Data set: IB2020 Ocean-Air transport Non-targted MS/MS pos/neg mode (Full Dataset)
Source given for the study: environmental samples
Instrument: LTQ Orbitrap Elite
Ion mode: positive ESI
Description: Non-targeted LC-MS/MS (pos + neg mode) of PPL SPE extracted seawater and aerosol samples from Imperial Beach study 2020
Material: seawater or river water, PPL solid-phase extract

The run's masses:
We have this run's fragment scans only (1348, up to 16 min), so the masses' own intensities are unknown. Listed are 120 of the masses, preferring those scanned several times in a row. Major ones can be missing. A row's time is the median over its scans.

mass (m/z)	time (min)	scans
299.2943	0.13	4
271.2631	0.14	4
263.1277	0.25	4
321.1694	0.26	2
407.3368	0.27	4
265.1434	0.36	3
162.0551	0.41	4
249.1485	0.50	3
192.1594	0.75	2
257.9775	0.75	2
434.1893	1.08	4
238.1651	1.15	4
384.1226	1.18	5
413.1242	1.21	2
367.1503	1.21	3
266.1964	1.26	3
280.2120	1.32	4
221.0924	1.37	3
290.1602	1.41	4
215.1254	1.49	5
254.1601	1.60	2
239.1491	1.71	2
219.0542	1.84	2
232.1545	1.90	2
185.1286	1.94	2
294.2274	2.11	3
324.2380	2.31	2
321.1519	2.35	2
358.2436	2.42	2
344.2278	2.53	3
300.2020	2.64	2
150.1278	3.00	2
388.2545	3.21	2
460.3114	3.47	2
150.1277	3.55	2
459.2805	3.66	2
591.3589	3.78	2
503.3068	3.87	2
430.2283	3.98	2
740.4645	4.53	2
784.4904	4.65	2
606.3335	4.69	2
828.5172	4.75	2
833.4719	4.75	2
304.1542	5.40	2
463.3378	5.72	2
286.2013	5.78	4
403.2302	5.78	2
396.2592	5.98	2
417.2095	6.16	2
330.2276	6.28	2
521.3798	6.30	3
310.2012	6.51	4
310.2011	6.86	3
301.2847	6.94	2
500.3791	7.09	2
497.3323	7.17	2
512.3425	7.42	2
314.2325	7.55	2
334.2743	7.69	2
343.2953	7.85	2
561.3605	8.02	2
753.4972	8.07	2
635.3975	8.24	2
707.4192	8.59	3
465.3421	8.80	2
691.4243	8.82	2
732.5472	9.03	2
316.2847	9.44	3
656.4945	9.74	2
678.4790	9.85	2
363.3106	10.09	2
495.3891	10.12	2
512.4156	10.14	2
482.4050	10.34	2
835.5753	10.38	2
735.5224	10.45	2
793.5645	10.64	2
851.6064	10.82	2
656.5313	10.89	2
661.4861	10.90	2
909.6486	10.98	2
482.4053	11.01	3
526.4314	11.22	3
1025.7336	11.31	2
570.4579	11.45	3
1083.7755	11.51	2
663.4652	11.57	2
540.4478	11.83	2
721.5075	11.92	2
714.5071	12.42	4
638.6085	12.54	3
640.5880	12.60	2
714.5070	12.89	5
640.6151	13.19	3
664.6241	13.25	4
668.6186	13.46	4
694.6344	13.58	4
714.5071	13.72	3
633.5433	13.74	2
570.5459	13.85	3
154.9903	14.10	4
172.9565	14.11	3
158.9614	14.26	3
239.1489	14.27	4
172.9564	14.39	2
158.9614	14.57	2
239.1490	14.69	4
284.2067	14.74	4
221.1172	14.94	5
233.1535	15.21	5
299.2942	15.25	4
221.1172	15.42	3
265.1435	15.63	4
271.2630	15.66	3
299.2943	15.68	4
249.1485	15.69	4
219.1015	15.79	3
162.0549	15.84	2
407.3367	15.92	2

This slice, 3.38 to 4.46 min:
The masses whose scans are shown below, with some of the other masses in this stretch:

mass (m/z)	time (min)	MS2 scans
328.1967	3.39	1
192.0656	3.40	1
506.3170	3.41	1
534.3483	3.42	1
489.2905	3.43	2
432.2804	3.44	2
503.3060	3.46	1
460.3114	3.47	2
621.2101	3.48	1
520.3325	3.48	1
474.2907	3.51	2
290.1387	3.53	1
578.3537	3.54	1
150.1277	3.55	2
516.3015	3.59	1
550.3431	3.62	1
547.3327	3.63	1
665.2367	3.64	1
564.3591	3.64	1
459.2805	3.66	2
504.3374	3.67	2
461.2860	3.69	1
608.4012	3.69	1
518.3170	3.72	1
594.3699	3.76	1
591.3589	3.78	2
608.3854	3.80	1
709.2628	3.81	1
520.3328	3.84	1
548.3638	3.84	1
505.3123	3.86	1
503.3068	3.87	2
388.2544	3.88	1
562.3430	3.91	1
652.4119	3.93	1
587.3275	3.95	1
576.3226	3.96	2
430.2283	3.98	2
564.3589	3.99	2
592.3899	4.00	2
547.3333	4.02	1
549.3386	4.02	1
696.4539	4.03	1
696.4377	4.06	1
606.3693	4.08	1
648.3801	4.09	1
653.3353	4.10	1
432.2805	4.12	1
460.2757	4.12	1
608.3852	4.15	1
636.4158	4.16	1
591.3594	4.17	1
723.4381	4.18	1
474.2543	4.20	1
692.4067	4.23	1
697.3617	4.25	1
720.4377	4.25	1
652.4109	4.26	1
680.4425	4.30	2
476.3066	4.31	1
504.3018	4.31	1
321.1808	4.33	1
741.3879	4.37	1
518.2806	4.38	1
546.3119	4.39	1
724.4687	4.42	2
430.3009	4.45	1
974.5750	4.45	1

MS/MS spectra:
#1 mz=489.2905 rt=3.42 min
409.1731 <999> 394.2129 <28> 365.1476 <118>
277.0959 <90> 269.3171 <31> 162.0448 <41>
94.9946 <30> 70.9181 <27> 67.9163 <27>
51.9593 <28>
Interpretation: Composition C21H45O12+; not identified further. A better scan would help confirm this.

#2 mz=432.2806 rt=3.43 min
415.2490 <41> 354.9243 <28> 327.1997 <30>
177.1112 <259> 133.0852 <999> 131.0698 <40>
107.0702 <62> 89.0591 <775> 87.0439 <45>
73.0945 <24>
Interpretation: Likely Nonaethylene glycol, OCCOCCOCCOCCOCCOCCOCCOCCOCCO (C18H38O10, [M+NH4]+). Likely class: Organooxygen compounds.
Ranked candidates for C18H38O10 [M+NH4]+: 0.87 Nonaethylene glycol, OCCOCCOCCOCCOCCOCCOCCOCCOCCO; 0.13 something else
Assigned peaks: 87.0439 = C4H7O2+; 89.0591 = C4H9O2+ from *CCOCCO; 107.0702 = C4H11O3+ from *OCCOCCO; 131.0698 = C6H11O3+; 133.0852 = C6H13O3+ from *CCOCCOCCO; 177.1112 = C8H17O4+ from *CCOCCOCCOCCO

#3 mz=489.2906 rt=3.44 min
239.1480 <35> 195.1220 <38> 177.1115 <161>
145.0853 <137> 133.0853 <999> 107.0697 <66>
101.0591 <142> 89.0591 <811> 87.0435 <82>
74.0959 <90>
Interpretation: Composition C21H45O12+; not identified further.
Assigned peaks: 87.0435 = C4H7O2+; 89.0591 = C4H9O2+; 101.0591 = C5H9O2+; 107.0697 = C4H11O3+; 133.0853 = C6H13O3+; 145.0853 = C7H13O3+; 177.1115 = C8H17O4+

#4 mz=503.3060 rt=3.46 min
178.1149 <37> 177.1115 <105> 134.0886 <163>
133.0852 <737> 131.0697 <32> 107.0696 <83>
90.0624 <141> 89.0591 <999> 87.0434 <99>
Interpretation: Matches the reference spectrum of undecaethylene glycol. Formula C22H46O12, ion [M+H]+, structure OCCOCCOCCOCCOCCOCCOCCOCCOCCOCCOCCO. Class: Organooxygen compounds.
Assigned peaks: 87.0434 = C4H7O2+; 89.0591 = C4H9O2+ from *CCOCCO; 107.0696 = C4H11O3+ from *OCCOCCO; 131.0697 = C6H11O3+; 133.0852 = C6H13O3+ from *CCOCCOCCO; 177.1115 = C8H17O4+ from *CCOCCOCCOCCO

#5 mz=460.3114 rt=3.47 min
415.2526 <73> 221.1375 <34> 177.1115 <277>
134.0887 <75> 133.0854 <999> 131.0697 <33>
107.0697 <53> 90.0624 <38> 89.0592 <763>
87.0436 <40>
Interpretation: [M+NH4]+ of C20H42O10; best candidate, uncertain: PEG-10EO, CCOCCOCCOCCOCCOCCOCCOCCOCCOCCO. Likely class: Organooxygen compounds.
Ranked candidates for C20H42O10 [M+NH4]+: 0.55 PEG-10EO, CCOCCOCCOCCOCCOCCOCCOCCOCCOCCO; 0.45 something else
Assigned peaks: 89.0592 = C4H9O2+; 107.0697 = C4H11O3+; 133.0854 = C6H13O3+; 177.1115 = C8H17O4+; 415.2526 = C18H39O10+

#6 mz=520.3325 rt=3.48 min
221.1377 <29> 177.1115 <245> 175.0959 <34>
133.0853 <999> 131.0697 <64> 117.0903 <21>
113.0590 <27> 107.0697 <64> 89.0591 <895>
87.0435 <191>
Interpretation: Appears at about the same time as scan 4, and together they fit one molecule, C22H46O12, as [M+H]+ there and [M+NH4]+ here. [M+NH4]+, C22H46O12, OCCOCCOCCOCCOCCOCCOCCOCCOCCOCCOCCO, undecaethylene glycol [level 2]. Belongs to Organic oxygen compounds / Organooxygen compounds.
Assigned peaks: 87.0435 = C4H7O2+; 89.0591 = C4H9O2+ from *CCOCCO; 131.0697 = C6H11O3+; 133.0853 = C6H13O3+ from *CCOCCOCCO; 175.0959 = C8H15O4+; 177.1115 = C8H17O4+ from *CCOCCOCCOCCO; 221.1377 = C10H21O5+ from *CCOCCOCCOCCOCCO

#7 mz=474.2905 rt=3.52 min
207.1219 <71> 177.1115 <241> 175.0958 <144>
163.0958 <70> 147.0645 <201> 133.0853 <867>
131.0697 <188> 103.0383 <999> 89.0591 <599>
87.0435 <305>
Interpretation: Likely formula C20H40O11 ([M+NH4]+, ion C20H44NO11+).
Ranked candidates for C20H40O11 [M+NH4]+: 0.19 CCOC(=O)COCCOCCOCCOCCOCCOCCOCCOCCO (in silico); 0.81 something else
Assigned peaks: 87.0435 = C4H7O2+; 89.0591 = C4H9O2+; 103.0383 = C4H7O3+; 131.0697 = C6H11O3+; 133.0853 = C6H13O3+; 147.0645 = C6H11O4+; 163.0958 = C7H15O4+; 175.0958 = C8H15O4+; 177.1115 = C8H17O4+; 207.1219 = C9H19O5+

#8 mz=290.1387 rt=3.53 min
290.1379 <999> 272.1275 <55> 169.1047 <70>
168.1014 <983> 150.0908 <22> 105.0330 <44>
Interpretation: Neutral formula C16H19NO4 ([M+H]+); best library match Benzoylecgonine, SMILES CN1C2CCC1C(C(=O)O)C(OC(=O)c1ccccc1)C2. (Benzenoids / Benzene and substituted derivatives).
Assigned peaks: 105.0330 = C7H5O+ benzoyl; 150.0908 = C9H12NO+; 168.1014 = C9H14NO2+ from *C1CC2CCC(C1C(=O)O)N2C; 272.1275 = C16H18NO3+; 290.1379 = C16H20NO4+ precursor

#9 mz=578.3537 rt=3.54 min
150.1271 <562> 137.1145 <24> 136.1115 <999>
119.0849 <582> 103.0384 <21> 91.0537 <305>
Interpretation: Tentative formulas, best first: C28H52NO11+, score 0.83. If C28H52NO11+: fragments: 150.1271 C10H16N+, 119.0849 C9H11+, 91.0537 C7H7+. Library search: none.

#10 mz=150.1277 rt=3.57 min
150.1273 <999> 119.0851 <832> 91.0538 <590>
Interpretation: Composition C10H16N+; not identified further. Likely class: Benzene and substituted derivatives.
Assigned peaks: 91.0538 = C7H7+; 119.0851 = C9H11+; 150.1273 = C10H16N+ precursor

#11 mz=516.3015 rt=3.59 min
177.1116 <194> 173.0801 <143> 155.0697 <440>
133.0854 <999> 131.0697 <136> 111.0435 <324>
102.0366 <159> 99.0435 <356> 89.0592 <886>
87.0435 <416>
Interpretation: Ion formula probably C22H46NO12+.
Assigned peaks: 87.0435 = C4H7O2+; 89.0592 = C4H9O2+; 99.0435 = C5H7O2+; 111.0435 = C6H7O2+; 131.0697 = C6H11O3+; 133.0854 = C6H13O3+; 155.0697 = C8H11O3+; 173.0801 = C8H13O4+; 177.1116 = C8H17O4+

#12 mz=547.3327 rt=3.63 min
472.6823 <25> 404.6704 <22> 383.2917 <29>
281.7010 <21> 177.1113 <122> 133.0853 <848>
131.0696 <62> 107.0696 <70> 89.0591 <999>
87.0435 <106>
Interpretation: Likely dodecaethylene glycol, OCCOCCOCCOCCOCCOCCOCCOCCOCCOCCOCCOCCO (C24H50O13, [M+H]+). Likely class: Organooxygen compounds.
Ranked candidates for C24H50O13 [M+H]+: 0.84 dodecaethylene glycol, OCCOCCOCCOCCOCCOCCOCCOCCOCCOCCOCCOCCO; 0.16 something else
Assigned peaks: 87.0435 = C4H7O2+; 89.0591 = C4H9O2+ from *CCOCCO; 107.0696 = C4H11O3+ from *OCCOCCO; 131.0696 = C6H11O3+; 133.0853 = C6H13O3+ from *CCOCCOCCO; 177.1113 = C8H17O4+ from *CCOCCOCCOCCO

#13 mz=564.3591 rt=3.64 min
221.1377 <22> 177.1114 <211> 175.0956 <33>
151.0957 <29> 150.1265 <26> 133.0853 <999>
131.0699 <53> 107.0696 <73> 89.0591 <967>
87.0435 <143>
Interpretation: Appears at about the same time as scan 12, and the two masses fit one molecule, C24H50O13, as [M+H]+ there and [M+NH4]+ here. Level 3: C24H50O13 | [M+NH4]+ | dodecaethylene glycol or isomer | OCCOCCOCCOCCOCCOCCOCCOCCOCCOCCOCCOCCO. Class: Organooxygen compounds.
Assigned peaks: 87.0435 = C4H7O2+; 89.0591 = C4H9O2+; 131.0699 = C6H11O3+; 133.0853 = C6H13O3+; 175.0956 = C8H15O4+; 177.1114 = C8H17O4+; 221.1377 = C10H21O5+

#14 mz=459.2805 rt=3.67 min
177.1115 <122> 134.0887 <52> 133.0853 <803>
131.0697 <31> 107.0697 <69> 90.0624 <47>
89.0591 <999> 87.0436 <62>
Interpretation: Likely decaethylene glycol, OCCOCCOCCOCCOCCOCCOCCOCCOCCOCCO (C20H42O11, [M+H]+). Likely class: Organooxygen compounds.
Ranked candidates for C20H42O11 [M+H]+: 0.72 decaethylene glycol, OCCOCCOCCOCCOCCOCCOCCOCCOCCOCCO; 0.28 something else
Assigned peaks: 87.0436 = C4H7O2+; 89.0591 = C4H9O2+ from *CCOCCO; 107.0697 = C4H11O3+ from *OCCOCCO; 133.0853 = C6H13O3+ from *CCOCCOCCO; 177.1115 = C8H17O4+ from *CCOCCOCCOCCO

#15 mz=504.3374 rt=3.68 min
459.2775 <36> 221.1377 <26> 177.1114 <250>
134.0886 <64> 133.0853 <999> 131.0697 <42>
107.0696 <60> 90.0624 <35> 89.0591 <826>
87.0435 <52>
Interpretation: [M+NH4]+ of C22H46O11; best candidate, uncertain: CCOCCOCCOCCOCCOCCOCCOCCOCCOCCOCCO. Likely class: Organooxygen compounds.
Ranked candidates for C22H46O11 [M+NH4]+: 0.64 CCOCCOCCOCCOCCOCCOCCOCCOCCOCCOCCO; 0.03 OCCOCCOCCOCCOCCCCOCCOCCOCCOCCOCCO; 0.33 something else
Assigned peaks: 87.0435 = C4H7O2+; 89.0591 = C4H9O2+; 107.0696 = C4H11O3+; 131.0697 = C6H11O3+; 133.0853 = C6H13O3+; 177.1114 = C8H17O4+

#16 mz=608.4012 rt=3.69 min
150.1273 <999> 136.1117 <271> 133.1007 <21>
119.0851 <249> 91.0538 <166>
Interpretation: Fragments with one fitting formula: 150.1273 C10H16N+, 136.1117 C9H14N+, 119.0851 C9H11+, 91.0538 C7H7+. Possible markers: 91.0538 (benzyl or tropylium). No confident formula. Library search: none.

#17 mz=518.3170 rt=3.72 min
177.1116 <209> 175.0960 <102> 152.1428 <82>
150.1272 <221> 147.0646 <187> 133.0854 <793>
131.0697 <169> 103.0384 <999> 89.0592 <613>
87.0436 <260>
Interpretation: Composition C22H48NO12+; not identified further. Likely class: Carboxylic acids and derivatives.
Assigned peaks: 87.0436 = C4H7O2+; 89.0592 = C4H9O2+; 103.0384 = C4H7O3+; 131.0697 = C6H11O3+; 133.0854 = C6H13O3+; 147.0646 = C6H11O4+; 150.1272 = C10H16N+; 152.1428 = C10H18N+; 175.0960 = C8H15O4+; 177.1116 = C8H17O4+

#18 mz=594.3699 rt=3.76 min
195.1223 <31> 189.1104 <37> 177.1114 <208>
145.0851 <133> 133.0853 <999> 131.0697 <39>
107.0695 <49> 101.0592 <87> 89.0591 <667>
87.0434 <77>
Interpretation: Likely formula C25H52O14 ([M+NH4]+, ion C25H56NO14+). Likely class: Glycerolipids.
Ranked candidates for C25H52O14 [M+NH4]+: 0.07 OCCOCCOCCOCCOCCOCCOCC(O)COCCOCCOCCOCCOCCO (in silico); 0.05 OCCOCCOCCOCCOCCOCCOCCOCCOCCOCCOCCOCC(O)CO (in silico); 0.04 COC(O)COCCOCCOCCOCCOCCOCCOCCOCCOCCOCCOCCO; 0.03 OCCOCCOCCOCCOCCOCCOCCOCC(O)COCCOCCOCCOCCO (in silico); 0.81 something else
Assigned peaks: 87.0434 = C4H7O2+; 89.0591 = C4H9O2+; 101.0592 = C5H9O2+; 107.0695 = C4H11O3+; 133.0853 = C6H13O3+; 145.0851 = C7H13O3+; 177.1114 = C8H17O4+

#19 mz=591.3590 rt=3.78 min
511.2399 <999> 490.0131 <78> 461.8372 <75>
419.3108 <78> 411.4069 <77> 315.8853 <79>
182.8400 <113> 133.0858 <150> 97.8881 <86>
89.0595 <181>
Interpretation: Ion formula probably C26H55O14+.

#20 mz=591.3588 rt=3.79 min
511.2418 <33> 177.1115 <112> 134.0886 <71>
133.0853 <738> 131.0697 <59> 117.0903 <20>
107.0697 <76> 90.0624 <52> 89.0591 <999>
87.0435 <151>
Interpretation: [M+H]+ of HO-PEG13-OH (C26H54O14); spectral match. OCCOCCOCCOCCOCCOCCOCCOCCOCCOCCOCCOCCOCCO.
Assigned peaks: 87.0435 = C4H7O2+; 89.0591 = C4H9O2+ from *CCOCCO; 117.0903 = C6H13O2+; 131.0697 = C6H11O3+; 133.0853 = C6H13O3+ from *CCOCCOCCO; 177.1115 = C8H17O4+ from *CCOCCOCCOCCO

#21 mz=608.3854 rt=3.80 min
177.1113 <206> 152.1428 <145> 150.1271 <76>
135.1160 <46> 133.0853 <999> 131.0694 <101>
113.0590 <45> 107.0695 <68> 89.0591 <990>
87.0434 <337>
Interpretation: Appears at about the same time as scan 20, and the two masses fit one molecule, C26H54O14, as [M+H]+ there and [M+NH4]+ here. Tentative: HO-PEG13-OH (C26H54O14, [M+NH4]+), O(CCOCCOCCO)CCOCCOCCOCCOCCOCCOCCOCCOCCOCCO, or a close isomer.
Assigned peaks: 87.0434 = C4H7O2+; 89.0591 = C4H9O2+; 133.0853 = C6H13O3+; 177.1113 = C8H17O4+

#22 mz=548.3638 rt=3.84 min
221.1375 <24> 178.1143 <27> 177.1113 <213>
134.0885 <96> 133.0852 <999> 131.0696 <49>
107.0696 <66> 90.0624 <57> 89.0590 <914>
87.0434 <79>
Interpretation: Likely formula C24H50O12 ([M+NH4]+, ion C24H54NO12+). Likely class: Organooxygen compounds.
Ranked candidates for C24H50O12 [M+NH4]+: 0.13 CCOCCOCCOCCOCCOCCOCCOCCOCCOCCOCCOCCO (in silico); 0.87 something else
Assigned peaks: 87.0434 = C4H7O2+; 89.0590 = C4H9O2+; 107.0696 = C4H11O3+; 131.0696 = C6H11O3+; 133.0852 = C6H13O3+; 177.1113 = C8H17O4+

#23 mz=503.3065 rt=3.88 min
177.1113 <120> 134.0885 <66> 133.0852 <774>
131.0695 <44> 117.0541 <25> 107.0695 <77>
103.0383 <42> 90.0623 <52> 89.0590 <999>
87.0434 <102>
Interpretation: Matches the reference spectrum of undecaethylene glycol. Formula C22H46O12, ion [M+H]+, structure OCCOCCOCCOCCOCCOCCOCCOCCOCCOCCOCCO. Belongs to Organic oxygen compounds / Organooxygen compounds.
Assigned peaks: 87.0434 = C4H7O2+; 89.0590 = C4H9O2+ from *CCOCCO; 107.0695 = C4H11O3+ from *OCCOCCO; 131.0695 = C6H11O3+; 133.0852 = C6H13O3+ from *CCOCCOCCO; 177.1113 = C8H17O4+ from *CCOCCOCCOCCO

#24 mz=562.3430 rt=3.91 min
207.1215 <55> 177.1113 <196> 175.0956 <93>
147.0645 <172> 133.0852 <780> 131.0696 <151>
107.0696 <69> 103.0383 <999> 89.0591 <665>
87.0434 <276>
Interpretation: Likely formula C24H48O13 ([M+NH4]+, ion C24H52NO13+). Likely class: Carboxylic acids and derivatives.
Ranked candidates for C24H48O13 [M+NH4]+: 0.19 CCOC(=O)COCCOCCOCCOCCOCCOCCOCCOCCOCCOCCO (in silico); 0.03 COC(=O)CCOCCOCCOCCOCCOCCOCCOCCOCCOCCOCCO; 0.78 something else
Assigned peaks: 87.0434 = C4H7O2+; 89.0591 = C4H9O2+; 103.0383 = C4H7O3+; 107.0696 = C4H11O3+; 131.0696 = C6H11O3+; 133.0852 = C6H13O3+; 147.0645 = C6H11O4+; 175.0956 = C8H15O4+; 177.1113 = C8H17O4+; 207.1215 = C9H19O5+

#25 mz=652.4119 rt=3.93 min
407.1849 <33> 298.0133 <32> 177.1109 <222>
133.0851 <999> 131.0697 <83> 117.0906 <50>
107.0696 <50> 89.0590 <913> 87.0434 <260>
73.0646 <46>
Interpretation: Formula C28H58O15, ion [M+NH4]+. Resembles HO-PEG14-OH (OCCOCCOCCOCCOCCOCCOCCOCCOCCOCCOCCOCCOCCOCCO) but not peak for peak; possibly an isomer.
Assigned peaks: 73.0646 = C4H9O+; 87.0434 = C4H7O2+; 89.0590 = C4H9O2+; 117.0906 = C6H13O2+; 131.0697 = C6H11O3+; 133.0851 = C6H13O3+; 177.1109 = C8H17O4+

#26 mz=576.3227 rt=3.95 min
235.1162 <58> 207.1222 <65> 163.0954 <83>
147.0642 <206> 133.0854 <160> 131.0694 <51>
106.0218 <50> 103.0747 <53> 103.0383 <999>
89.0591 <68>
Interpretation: Likely formula C24H46O14 ([M+NH4]+, ion C24H50NO14+). Likely class: Carboxylic acids and derivatives.
Ranked candidates for C24H46O14 [M+NH4]+: 0.27 COC(=O)CCOCCOCCOCCOCCOCCOCCOCCOCCOCCOCC(=O)O; 0.14 O=CCOCCOCCOCCOCCOCCOCCOCCOCCOCCOCCOCC(=O)O; 0.14 CC(=O)OCCOCCOCCOCCOCCOCCOCCOCCOCCOCCOCC(=O)O; 0.04 COC(=O)COCCOCCOCCOCCOCCOCCOCCOCCOCCOCC(=O)OC; 0.41 something else
Assigned peaks: 89.0591 = C4H9O2+; 103.0383 = C4H7O3+; 103.0747 = C5H11O2+; 131.0694 = C6H11O3+; 133.0854 = C6H13O3+; 147.0642 = C6H11O4+; 163.0954 = C7H15O4+; 207.1222 = C9H19O5+; 235.1162 = C10H19O6+

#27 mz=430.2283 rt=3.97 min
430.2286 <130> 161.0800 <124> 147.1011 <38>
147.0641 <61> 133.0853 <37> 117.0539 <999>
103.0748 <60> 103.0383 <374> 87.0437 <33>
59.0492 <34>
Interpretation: Likely COC(=O)COCCOCCOCCOCCOCCOCCOCC(=O)O (C17H32O11, [M+NH4]+). Likely class: Carboxylic acids and derivatives.
Ranked candidates for C17H32O11 [M+NH4]+: 0.74 COC(=O)COCCOCCOCCOCCOCCOCCOCC(=O)O; 0.26 something else
Assigned peaks: 103.0383 = C4H7O3+; 103.0748 = C5H11O2+; 117.0539 = C5H9O3+ from *CCOCC(=O)OC; 147.0641 = C6H11O4+; 161.0800 = C7H13O4+ from *CCOCCOCC(=O)OC; 430.2286 = C17H36NO11+ precursor

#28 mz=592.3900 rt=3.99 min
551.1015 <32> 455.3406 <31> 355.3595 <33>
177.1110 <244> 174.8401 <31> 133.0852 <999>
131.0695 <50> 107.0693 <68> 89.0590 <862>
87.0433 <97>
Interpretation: Likely formula C26H54O13 ([M+NH4]+, ion C26H58NO13+). Likely class: Organooxygen compounds.
Ranked candidates for C26H54O13 [M+NH4]+: 0.43 CCOCCOCCOCCOCCOCCOCCOCCOCCOCCOCCOCCOCCO; 0.05 OCCOCCOCCOCCOCCOCCCCOCCOCCOCCOCCOCCOCCO; 0.52 something else
Assigned peaks: 87.0433 = C4H7O2+; 89.0590 = C4H9O2+; 107.0693 = C4H11O3+; 131.0695 = C6H11O3+; 133.0852 = C6H13O3+; 177.1110 = C8H17O4+

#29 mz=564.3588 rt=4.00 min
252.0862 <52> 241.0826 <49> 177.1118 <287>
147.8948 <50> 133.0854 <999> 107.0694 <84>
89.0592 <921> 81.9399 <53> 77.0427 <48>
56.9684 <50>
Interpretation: [M+NH4]+ of C24H50O13: dodecaethylene glycol, OCCOCCOCCOCCOCCOCCOCCOCCOCCOCCOCCOCCO. Likely class: Organooxygen compounds.
Ranked candidates for C24H50O13 [M+NH4]+: 0.93 dodecaethylene glycol, OCCOCCOCCOCCOCCOCCOCCOCCOCCOCCOCCOCCO; 0.07 something else
Assigned peaks: 89.0592 = C4H9O2+ from *CCOCCO; 107.0694 = C4H11O3+ from *OCCOCCO; 133.0854 = C6H13O3+ from *CCOCCOCCO; 177.1118 = C8H17O4+ from *CCOCCOCCOCCO; 252.0862 = C12H14NO5+

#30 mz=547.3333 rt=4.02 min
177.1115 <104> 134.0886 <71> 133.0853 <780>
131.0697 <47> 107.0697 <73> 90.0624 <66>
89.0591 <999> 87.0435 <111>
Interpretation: Comes out with scan 29, and the two masses fit one molecule, C24H50O13, as [M+NH4]+ there and [M+H]+ here. Likely dodecaethylene glycol, OCCOCCOCCOCCOCCOCCOCCOCCOCCOCCOCCOCCO (C24H50O13, [M+H]+). Likely class: Organooxygen compounds.
Ranked candidates for C24H50O13 [M+H]+: 0.84 dodecaethylene glycol, OCCOCCOCCOCCOCCOCCOCCOCCOCCOCCOCCOCCO; 0.16 something else
Assigned peaks: 87.0435 = C4H7O2+; 89.0591 = C4H9O2+ from *CCOCCO; 107.0697 = C4H11O3+ from *OCCOCCO; 131.0697 = C6H11O3+; 133.0853 = C6H13O3+ from *CCOCCOCCO; 177.1115 = C8H17O4+ from *CCOCCOCCOCCO

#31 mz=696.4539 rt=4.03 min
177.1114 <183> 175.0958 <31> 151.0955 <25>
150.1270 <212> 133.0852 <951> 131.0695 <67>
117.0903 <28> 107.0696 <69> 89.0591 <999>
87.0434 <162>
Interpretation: Fragments with one fitting formula: 150.1270 C10H16N+, 133.0852 C6H13O3+, 131.0695 C6H11O3+, 107.0696 C4H11O3+, 89.0591 C4H9O2+, 87.0434 C4H7O2+. Possible markers: 133.0852 (polyethylene glycol unit), 89.0591 (polyethylene glycol unit). Tentative formulas, best first: C34H66NO13+, score 0.39. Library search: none.

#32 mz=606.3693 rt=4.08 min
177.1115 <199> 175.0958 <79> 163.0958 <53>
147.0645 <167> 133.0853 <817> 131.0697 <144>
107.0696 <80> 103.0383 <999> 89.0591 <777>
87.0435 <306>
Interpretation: Likely formula C26H52O14 ([M+NH4]+, ion C26H56NO14+).
Ranked candidates for C26H52O14 [M+NH4]+: 0.11 CCOC(=O)COCCOCCOCCOCCOCCOCCOCCOCCOCCOCCOCCO (in silico); 0.06 COC(=O)CCOCCOCCOCCOCCOCCOCCOCCOCCOCCOCCOCCO; 0.83 something else
Assigned peaks: 87.0435 = C4H7O2+; 89.0591 = C4H9O2+; 103.0383 = C4H7O3+; 107.0696 = C4H11O3+; 131.0697 = C6H11O3+; 133.0853 = C6H13O3+; 147.0645 = C6H11O4+; 163.0958 = C7H15O4+; 175.0958 = C8H15O4+; 177.1115 = C8H17O4+

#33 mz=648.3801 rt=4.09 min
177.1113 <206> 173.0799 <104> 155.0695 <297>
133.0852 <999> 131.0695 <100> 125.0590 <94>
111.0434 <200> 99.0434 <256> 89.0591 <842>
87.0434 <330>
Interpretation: Likely formula C28H54O15 ([M+NH4]+, ion C28H58NO15+).
Ranked candidates for C28H54O15 [M+NH4]+: 0.14 OCCOCCOCCOCCOCCOCCOC1COC2C(OCCOCCOCCOCCOCCO)COC12 (in silico); 0.86 something else
Assigned peaks: 87.0434 = C4H7O2+; 89.0591 = C4H9O2+; 99.0434 = C5H7O2+; 111.0434 = C6H7O2+; 125.0590 = C7H9O2+; 131.0695 = C6H11O3+; 133.0852 = C6H13O3+; 155.0695 = C8H11O3+; 173.0799 = C8H13O4+; 177.1113 = C8H17O4+

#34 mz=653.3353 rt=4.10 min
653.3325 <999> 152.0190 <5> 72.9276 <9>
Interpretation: Comes out with scan 33, and together they fit one molecule, C28H54O15, as [M+NH4]+ there and [M+Na]+ here. That would make the ion C28H54NaO15+.

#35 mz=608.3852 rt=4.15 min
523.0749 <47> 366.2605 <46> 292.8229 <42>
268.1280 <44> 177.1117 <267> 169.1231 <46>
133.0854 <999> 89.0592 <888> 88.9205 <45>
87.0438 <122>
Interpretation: [M+NH4]+ of C26H54O14: HO-PEG13-OH, OCCOCCOCCOCCOCCOCCOCCOCCOCCOCCOCCOCCOCCO. Likely class: Organooxygen compounds.
Ranked candidates for C26H54O14 [M+NH4]+: 0.95 HO-PEG13-OH, OCCOCCOCCOCCOCCOCCOCCOCCOCCOCCOCCOCCOCCO; 0.05 something else
Assigned peaks: 87.0438 = C4H7O2+; 89.0592 = C4H9O2+ from *CCOCCO; 133.0854 = C6H13O3+ from *CCOCCOCCO; 177.1117 = C8H17O4+ from *CCOCCOCCOCCO

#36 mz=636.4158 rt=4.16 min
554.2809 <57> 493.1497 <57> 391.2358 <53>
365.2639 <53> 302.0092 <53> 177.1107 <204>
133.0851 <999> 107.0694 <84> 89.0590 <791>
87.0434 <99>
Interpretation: Likely formula C28H58O14 ([M+NH4]+, ion C28H62NO14+). Likely class: Organooxygen compounds.
Ranked candidates for C28H58O14 [M+NH4]+: 0.19 CCOCCOCCOCCOCCOCCOCCOCCOCCOCCOCCOCCOCCOCCO; 0.13 OCCOCCOCCOCCOCCOCCOCCCCOCCOCCOCCOCCOCCOCCO (in silico); 0.68 something else
Assigned peaks: 87.0434 = C4H7O2+; 89.0590 = C4H9O2+; 107.0694 = C4H11O3+; 133.0851 = C6H13O3+; 177.1107 = C8H17O4+

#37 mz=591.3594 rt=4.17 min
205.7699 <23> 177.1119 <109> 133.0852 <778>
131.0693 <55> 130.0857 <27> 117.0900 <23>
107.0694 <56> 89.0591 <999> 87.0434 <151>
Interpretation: Appears at about the same time as scan 35, and the two masses fit one molecule, C26H54O14, as [M+NH4]+ there and [M+H]+ here. Tentative: HO-PEG13-OH (C26H54O14, [M+H]+), C(COCCOCCOCCOCCO)OCCOCCOCCOCCOCCOCCOCCOCCO, or a close isomer.
Assigned peaks: 87.0434 = C4H7O2+; 89.0591 = C4H9O2+; 117.0900 = C6H13O2+; 131.0693 = C6H11O3+; 133.0852 = C6H13O3+; 177.1119 = C8H17O4+

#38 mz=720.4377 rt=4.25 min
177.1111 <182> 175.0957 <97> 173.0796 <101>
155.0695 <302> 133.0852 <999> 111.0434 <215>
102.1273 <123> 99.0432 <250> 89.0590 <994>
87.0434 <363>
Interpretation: Ion formula probably C32H66NO16+. Another ion of the same compound would help confirm this.
Assigned peaks: 87.0434 = C4H7O2+; 89.0590 = C4H9O2+; 99.0432 = C5H7O2+; 102.1273 = C6H16N+; 111.0434 = C6H7O2+; 133.0852 = C6H13O3+; 155.0695 = C8H11O3+; 173.0796 = C8H13O4+; 175.0957 = C8H15O4+; 177.1111 = C8H17O4+

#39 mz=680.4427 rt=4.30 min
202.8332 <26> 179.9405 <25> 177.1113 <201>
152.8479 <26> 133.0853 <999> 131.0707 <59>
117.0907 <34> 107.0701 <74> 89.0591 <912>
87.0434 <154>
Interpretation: Likely formula C30H62O15 ([M+NH4]+, ion C30H66NO15+). Likely class: Organooxygen compounds.
Ranked candidates for C30H62O15 [M+NH4]+: 0.43 CCOCCOCCOCCOCCOCCOCCOCCOCCOCCOCCOCCOCCOCCOCCO; 0.17 OCCOCCOCCOCCOCCOCCOCCCCOCCOCCOCCOCCOCCOCCOCCO; 0.40 something else
Assigned peaks: 87.0434 = C4H7O2+; 89.0591 = C4H9O2+; 107.0701 = C4H11O3+; 133.0853 = C6H13O3+; 177.1113 = C8H17O4+

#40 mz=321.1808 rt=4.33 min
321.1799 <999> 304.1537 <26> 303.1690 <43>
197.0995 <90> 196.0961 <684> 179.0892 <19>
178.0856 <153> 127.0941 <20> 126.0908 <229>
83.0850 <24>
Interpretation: Ion formula probably C17H25N2O4+.
Assigned peaks: 126.0908 = C7H12NO+; 178.0856 = C10H12NO2+; 196.0961 = C10H14NO3+; 303.1690 = C17H23N2O3+; 321.1799 = C17H25N2O4+ precursor

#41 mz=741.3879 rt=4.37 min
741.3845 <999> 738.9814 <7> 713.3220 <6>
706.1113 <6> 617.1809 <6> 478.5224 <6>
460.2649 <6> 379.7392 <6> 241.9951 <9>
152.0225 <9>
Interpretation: Ion formula probably C32H62NaO17+. Another ion of the same compound would help confirm this.

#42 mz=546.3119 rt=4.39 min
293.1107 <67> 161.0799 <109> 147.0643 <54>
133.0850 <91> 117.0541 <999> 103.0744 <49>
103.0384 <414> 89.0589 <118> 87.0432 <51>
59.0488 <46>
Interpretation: Likely formula C23H44O13 ([M+NH4]+, ion C23H48NO13+).
Ranked candidates for C23H44O13 [M+NH4]+: 0.13 CCOC(=O)COCCOCCOCCOCCOCCOCCOCCOCCOCC(=O)OC (in silico); 0.08 COC(=O)CCOCCOCCOCCOCCOCCOCCOCCOCCOCC(=O)OC; 0.06 COC(=O)COCCOCCOCCOCCOCCOCCOCCOCCOCCOC(C)=O; 0.04 CCOC(=O)CCOCCOCCOCCOCCOCCOCCOCCOCCOCC(=O)O; 0.03 COC(=O)CCOCCOCCOCCOCCOCCOCCOCCOCCOCCC(=O)O; 0.66 something else
Assigned peaks: 59.0488 = C3H7O+; 87.0432 = C4H7O2+; 89.0589 = C4H9O2+; 103.0384 = C4H7O3+; 103.0744 = C5H11O2+; 117.0541 = C5H9O3+; 133.0850 = C6H13O3+; 147.0643 = C6H11O4+; 161.0799 = C7H13O4+

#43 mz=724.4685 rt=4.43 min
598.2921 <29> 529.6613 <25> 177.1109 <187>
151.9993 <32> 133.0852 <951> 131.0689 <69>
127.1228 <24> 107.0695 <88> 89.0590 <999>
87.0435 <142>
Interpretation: Ion formula probably C32H70NO16+.
Ranked candidates for C32H66O16 [M+NH4]+: 0.11 OCCOCCOCCOCCOCCOCCOCCOCCCCOCCOCCOCCOCCOCCOCCOCCO (in silico); 0.04 CCOCCOCCOCCOCCOCCOCCOCCOCCOCCOCCOCCOCCOCCOCCOCCO; 0.85 something else
Assigned peaks: 87.0435 = C4H7O2+; 89.0590 = C4H9O2+; 107.0695 = C4H11O3+; 131.0689 = C6H11O3+; 133.0852 = C6H13O3+; 177.1109 = C8H17O4+

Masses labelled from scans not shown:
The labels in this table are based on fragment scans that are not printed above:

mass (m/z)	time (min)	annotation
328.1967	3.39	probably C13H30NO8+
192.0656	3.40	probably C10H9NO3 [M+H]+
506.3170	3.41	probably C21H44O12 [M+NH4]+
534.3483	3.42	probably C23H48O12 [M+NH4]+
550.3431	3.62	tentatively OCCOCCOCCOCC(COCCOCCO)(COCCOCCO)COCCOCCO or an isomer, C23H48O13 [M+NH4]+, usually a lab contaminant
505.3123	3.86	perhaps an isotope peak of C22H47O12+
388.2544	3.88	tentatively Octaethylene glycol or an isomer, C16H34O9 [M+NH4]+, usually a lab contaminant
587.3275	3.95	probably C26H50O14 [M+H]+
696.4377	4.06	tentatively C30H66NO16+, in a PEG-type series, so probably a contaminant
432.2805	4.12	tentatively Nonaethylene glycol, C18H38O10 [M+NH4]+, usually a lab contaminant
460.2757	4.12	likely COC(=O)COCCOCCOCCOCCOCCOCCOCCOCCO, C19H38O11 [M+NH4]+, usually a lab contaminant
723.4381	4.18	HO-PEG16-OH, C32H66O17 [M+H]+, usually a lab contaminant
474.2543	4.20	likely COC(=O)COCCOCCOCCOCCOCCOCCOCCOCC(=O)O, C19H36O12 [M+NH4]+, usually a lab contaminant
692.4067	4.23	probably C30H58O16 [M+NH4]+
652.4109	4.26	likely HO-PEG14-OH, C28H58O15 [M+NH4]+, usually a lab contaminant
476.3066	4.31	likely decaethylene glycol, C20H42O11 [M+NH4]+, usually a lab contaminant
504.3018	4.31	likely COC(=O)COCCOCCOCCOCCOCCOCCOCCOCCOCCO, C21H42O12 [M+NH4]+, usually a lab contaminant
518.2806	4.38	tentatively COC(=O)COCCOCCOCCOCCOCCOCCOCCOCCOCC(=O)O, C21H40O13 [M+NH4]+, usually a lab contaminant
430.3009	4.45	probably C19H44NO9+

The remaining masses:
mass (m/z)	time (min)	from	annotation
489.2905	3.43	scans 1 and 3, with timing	probably [M+H]+ of the molecule that gives 506.3170 (C21H44O12)
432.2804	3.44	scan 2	likely Nonaethylene glycol, C18H38O10 [M+NH4]+, usually a lab contaminant
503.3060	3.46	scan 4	putatively undecaethylene glycol, C22H46O12 [M+H]+, usually a lab contaminant
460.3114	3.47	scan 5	tentatively PEG-10EO, C20H42O10 [M+NH4]+, usually a lab contaminant
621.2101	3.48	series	likely a PEG-type polymer or detergent, in a series 44.026 Da apart in neutral mass
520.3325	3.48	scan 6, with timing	probably [M+NH4]+ of the molecule that gives 503.3060 (putatively undecaethylene glycol), usually a lab contaminant
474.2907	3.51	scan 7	probably C20H40O11 [M+NH4]+, in a PEG-type series, so probably a contaminant
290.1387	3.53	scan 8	putatively Benzoylecgonine, C16H19NO4 [M+H]+
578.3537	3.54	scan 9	unlabelled
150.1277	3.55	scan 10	C10H16N+
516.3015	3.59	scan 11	tentatively C22H46NO12+
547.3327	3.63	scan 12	likely dodecaethylene glycol, C24H50O13 [M+H]+, usually a lab contaminant
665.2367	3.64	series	likely a PEG-type polymer or detergent, in a series 44.026 Da apart in neutral mass
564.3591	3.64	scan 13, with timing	probably [M+NH4]+ of the molecule that gives 547.3327 (likely dodecaethylene glycol), usually a lab contaminant
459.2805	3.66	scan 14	likely decaethylene glycol, C20H42O11 [M+H]+, usually a lab contaminant
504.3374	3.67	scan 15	tentatively CCOCCOCCOCCOCCOCCOCCOCCOCCOCCOCCO, C22H46O11 [M+NH4]+, usually a lab contaminant
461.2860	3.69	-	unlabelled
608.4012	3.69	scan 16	unlabelled
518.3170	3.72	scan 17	C22H48NO12+, in a PEG-type series, so probably a contaminant
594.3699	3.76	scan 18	probably C25H52O14 [M+NH4]+
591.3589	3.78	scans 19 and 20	putatively HO-PEG13-OH, C26H54O14 [M+H]+, usually a lab contaminant
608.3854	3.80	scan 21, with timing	probably [M+NH4]+ of the molecule that gives 591.3589 (putatively HO-PEG13-OH), usually a lab contaminant
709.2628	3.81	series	likely a PEG-type polymer or detergent, in a series 44.026 Da apart in neutral mass
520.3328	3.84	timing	probably [M+NH4]+ of the molecule that gives 503.3068 (putatively undecaethylene glycol), usually a lab contaminant
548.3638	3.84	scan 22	probably C24H50O12 [M+NH4]+, in a PEG-type series, so probably a contaminant
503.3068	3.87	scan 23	putatively undecaethylene glycol, C22H46O12 [M+H]+, usually a lab contaminant
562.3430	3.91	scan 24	probably C24H48O13 [M+NH4]+, in a PEG-type series, so probably a contaminant
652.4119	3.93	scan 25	tentatively HO-PEG14-OH or an isomer, C28H58O15 [M+NH4]+, usually a lab contaminant
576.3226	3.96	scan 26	probably C24H46O14 [M+NH4]+
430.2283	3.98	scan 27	likely COC(=O)COCCOCCOCCOCCOCCOCCOCC(=O)O, C17H32O11 [M+NH4]+, usually a lab contaminant
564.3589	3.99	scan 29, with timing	probably [M+NH4]+ of the molecule that gives 547.3333 (likely dodecaethylene glycol), usually a lab contaminant
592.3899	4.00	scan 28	probably C26H54O13 [M+NH4]+, in a PEG-type series, so probably a contaminant
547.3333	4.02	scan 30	likely dodecaethylene glycol, C24H50O13 [M+H]+, usually a lab contaminant
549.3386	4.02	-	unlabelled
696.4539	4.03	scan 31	unlabelled
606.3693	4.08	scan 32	probably C26H52O14 [M+NH4]+, in a PEG-type series, so probably a contaminant
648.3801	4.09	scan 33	probably C28H54O15 [M+NH4]+
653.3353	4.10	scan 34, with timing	probably [M+Na]+ of the molecule that gives 648.3801 (C28H54O15)
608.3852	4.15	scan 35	HO-PEG13-OH, C26H54O14 [M+NH4]+, usually a lab contaminant
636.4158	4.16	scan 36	probably C28H58O14 [M+NH4]+, in a PEG-type series, so probably a contaminant
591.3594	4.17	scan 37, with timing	probably [M+H]+ of the molecule that gives 608.3852 (HO-PEG13-OH), usually a lab contaminant
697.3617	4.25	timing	probably [M+Na]+ of the molecule that gives 692.4067 (C30H58O16)
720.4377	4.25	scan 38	tentatively C32H66NO16+
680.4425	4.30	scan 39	probably C30H62O15 [M+NH4]+, in a PEG-type series, so probably a contaminant
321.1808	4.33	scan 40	tentatively C17H25N2O4+
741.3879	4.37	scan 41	tentatively C32H62NaO17+
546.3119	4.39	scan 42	probably C23H44O13 [M+NH4]+
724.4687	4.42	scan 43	tentatively C32H70NO16+, in a PEG-type series, so probably a contaminant
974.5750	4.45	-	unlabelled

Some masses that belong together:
- At 3.41 min, 2 masses probably come from one molecule, C21H44O12: 506.3170 [M+NH4]+ and 489.2905 [M+H]+.
- At 3.46 min, 2 masses probably come from one molecule, putatively undecaethylene glycol (C22H46O12), usually a lab contaminant: 503.3060 [M+H]+ and 520.3325 [M+NH4]+.
- At 3.63 min, 2 masses probably come from one molecule, likely dodecaethylene glycol (C24H50O13), usually a lab contaminant: 547.3327 [M+H]+ and 564.3591 [M+NH4]+.
- At 3.78 min, 2 masses probably come from one molecule, putatively HO-PEG13-OH (C26H54O14), usually a lab contaminant: 591.3589 [M+H]+ and 608.3854 [M+NH4]+.
- At 3.87 min, 2 masses probably come from one molecule, putatively undecaethylene glycol (C22H46O12), usually a lab contaminant: 503.3068 [M+H]+ and 520.3328 [M+NH4]+.
- At 4.02 min, 2 masses probably come from one molecule, likely dodecaethylene glycol (C24H50O13), usually a lab contaminant: 547.3333 [M+H]+ and 564.3589 [M+NH4]+.
- At 4.09 min, 2 masses probably come from one molecule, C28H54O15: 648.3801 [M+NH4]+ and 653.3353 [M+Na]+.
- At 4.15 min, 2 masses probably come from one molecule, HO-PEG13-OH (C26H54O14), usually a lab contaminant: 608.3852 [M+NH4]+ and 591.3594 [M+H]+.
- At 4.23 min, 2 masses probably come from one molecule, C30H58O16: 692.4067 [M+NH4]+ and 697.3617 [M+Na]+.